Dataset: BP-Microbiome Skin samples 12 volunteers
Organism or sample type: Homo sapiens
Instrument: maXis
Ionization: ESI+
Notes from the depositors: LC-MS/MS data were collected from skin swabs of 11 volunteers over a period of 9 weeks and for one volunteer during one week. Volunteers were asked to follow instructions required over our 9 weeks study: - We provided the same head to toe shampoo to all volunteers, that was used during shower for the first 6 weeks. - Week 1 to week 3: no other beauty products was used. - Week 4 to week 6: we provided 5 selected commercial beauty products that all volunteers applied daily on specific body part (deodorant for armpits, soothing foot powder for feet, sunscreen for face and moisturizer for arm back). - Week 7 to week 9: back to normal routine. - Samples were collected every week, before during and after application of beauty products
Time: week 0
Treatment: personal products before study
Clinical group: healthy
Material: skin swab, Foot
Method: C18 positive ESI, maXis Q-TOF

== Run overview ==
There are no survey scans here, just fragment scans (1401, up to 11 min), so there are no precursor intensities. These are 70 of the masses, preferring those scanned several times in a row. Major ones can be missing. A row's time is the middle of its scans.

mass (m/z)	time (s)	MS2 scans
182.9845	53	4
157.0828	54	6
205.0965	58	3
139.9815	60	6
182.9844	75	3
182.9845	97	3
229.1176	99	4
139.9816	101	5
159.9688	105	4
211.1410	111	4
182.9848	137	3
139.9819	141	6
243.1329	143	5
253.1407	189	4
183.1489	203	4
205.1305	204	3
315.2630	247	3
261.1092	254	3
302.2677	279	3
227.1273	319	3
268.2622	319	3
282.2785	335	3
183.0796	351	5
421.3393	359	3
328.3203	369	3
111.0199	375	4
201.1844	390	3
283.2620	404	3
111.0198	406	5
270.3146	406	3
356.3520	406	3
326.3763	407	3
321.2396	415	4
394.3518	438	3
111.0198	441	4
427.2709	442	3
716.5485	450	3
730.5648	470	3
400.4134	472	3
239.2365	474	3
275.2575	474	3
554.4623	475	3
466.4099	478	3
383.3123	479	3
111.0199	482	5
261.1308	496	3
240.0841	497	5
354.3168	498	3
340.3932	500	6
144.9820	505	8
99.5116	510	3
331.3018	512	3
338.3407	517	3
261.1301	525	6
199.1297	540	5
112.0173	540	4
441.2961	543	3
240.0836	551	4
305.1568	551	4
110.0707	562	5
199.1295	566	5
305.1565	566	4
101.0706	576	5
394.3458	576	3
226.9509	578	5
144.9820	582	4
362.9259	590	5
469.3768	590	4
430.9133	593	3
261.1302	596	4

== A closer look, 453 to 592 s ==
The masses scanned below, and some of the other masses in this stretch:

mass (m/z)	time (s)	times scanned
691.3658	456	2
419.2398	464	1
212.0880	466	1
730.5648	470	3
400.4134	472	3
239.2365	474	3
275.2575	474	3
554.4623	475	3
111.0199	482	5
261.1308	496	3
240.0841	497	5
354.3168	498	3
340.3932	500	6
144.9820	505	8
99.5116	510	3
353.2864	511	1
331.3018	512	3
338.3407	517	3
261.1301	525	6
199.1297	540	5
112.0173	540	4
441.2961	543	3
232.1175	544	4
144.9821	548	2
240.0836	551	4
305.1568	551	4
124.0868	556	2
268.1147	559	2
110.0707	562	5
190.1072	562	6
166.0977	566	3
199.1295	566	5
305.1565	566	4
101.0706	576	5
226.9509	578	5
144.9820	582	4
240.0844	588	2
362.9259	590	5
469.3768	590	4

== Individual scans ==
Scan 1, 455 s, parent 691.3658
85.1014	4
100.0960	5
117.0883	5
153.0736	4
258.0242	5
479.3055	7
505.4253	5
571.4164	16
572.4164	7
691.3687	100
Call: By mass alone: 85.1014 C6H13+. No formula scored well. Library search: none.

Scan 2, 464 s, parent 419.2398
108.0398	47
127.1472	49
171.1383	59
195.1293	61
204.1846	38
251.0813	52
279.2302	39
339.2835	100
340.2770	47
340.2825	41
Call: Mass differences fit SO3 to 339.2835. By mass alone: 127.1472 C9H19+. No formula scored well. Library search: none.

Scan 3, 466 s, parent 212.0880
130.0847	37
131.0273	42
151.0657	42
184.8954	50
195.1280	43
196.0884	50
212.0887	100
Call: Tentative composition C8H15NNaO4+. Another ion of the same compound would help confirm this.

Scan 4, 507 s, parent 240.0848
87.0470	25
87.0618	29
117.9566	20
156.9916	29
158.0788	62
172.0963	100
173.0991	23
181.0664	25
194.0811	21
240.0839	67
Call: Tentative composition C9H15NNaO5+. Another ion of the same compound would help confirm this.

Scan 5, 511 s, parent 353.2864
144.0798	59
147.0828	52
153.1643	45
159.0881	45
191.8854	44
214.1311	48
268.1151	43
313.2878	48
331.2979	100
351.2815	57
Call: By mass alone: 153.1643 C11H21+. No formula scored well. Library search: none.

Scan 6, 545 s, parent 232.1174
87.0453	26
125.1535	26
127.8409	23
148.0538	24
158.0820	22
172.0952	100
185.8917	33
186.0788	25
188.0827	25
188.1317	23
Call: Tentative composition C10H18NO5+. Much of the strong signal is not assigned to this ion.

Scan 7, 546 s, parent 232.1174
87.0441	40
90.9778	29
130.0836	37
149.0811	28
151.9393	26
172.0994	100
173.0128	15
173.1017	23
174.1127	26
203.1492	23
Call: Tentative composition C10H18NO5+. This scan alone may not settle the call.

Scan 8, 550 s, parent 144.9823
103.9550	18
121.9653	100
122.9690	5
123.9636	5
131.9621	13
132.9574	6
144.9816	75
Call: Tentative composition C5H2N2NaS+. This scan alone may not settle the call. Much of the strong signal is not assigned to this ion.

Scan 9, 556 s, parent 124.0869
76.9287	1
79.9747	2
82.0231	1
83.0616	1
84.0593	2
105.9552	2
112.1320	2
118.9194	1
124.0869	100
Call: Composition C6H10N3+; not identified further. This scan alone may not settle the call.

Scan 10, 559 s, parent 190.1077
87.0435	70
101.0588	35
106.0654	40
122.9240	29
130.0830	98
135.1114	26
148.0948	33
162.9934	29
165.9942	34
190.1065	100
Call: Tentative composition C8H16NO4+. This scan alone may not settle the call.

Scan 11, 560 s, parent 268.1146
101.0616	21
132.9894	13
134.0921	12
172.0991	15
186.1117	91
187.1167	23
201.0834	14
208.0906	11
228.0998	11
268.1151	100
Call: Composition C11H19NNaO5+; not identified further. This scan alone may not settle the call.

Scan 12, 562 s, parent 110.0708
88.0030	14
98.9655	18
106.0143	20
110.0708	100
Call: Tentative composition C5H8N3+. This scan alone may not settle the call.

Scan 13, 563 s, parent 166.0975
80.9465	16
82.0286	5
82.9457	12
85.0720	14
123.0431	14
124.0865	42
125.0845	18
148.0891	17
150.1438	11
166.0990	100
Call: Ion C8H12N3O+, likely [M+H]+ of C8H11N3O; structure open. This scan alone may not settle the call. (p = 0.92).
Peaks:
  82.0286 C4H4NO+
  124.0865 C6H10N3+
  166.0990 C8H12N3O+ (precursor)

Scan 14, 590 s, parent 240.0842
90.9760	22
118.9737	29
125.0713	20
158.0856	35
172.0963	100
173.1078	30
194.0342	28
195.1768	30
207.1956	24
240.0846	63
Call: No formula scored well. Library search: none.

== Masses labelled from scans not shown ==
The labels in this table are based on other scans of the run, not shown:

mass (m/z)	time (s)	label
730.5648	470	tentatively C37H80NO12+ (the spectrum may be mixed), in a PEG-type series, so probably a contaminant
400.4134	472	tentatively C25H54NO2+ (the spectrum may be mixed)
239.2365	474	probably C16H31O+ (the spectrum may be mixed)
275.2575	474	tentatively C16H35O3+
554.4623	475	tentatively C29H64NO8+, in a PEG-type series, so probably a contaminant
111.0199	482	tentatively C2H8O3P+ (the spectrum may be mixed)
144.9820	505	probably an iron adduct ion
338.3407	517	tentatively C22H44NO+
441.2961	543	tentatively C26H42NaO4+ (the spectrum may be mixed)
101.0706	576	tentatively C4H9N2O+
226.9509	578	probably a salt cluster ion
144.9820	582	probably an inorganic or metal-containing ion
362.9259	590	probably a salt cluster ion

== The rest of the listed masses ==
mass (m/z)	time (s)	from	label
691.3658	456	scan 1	unknown
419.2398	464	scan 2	unknown
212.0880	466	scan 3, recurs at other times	tentatively C8H15NNaO4+ (perhaps background, or a peak's tail)
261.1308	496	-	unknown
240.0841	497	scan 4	tentatively C9H15NNaO5+
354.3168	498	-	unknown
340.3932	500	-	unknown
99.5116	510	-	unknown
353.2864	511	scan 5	unknown
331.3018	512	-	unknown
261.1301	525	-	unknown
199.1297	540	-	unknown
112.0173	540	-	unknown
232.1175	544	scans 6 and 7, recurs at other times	tentatively C10H18NO5+ (the spectrum may be mixed) (perhaps background, or a peak's tail)
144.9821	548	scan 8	tentatively C5H2N2NaS+ (the spectrum may be mixed)
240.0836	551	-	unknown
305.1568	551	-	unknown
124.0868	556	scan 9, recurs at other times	probably C6H10N3+ (perhaps background, or a peak's tail)
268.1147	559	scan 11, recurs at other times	probably C11H19NNaO5+ (perhaps background, or a peak's tail)
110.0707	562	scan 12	tentatively C5H8N3+
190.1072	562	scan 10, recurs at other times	tentatively C8H16NO4+ (perhaps background, or a peak's tail)
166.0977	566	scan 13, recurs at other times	probably C8H11N3O [M+H]+ (perhaps background, or a peak's tail)
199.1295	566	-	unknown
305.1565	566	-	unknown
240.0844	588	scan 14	unknown
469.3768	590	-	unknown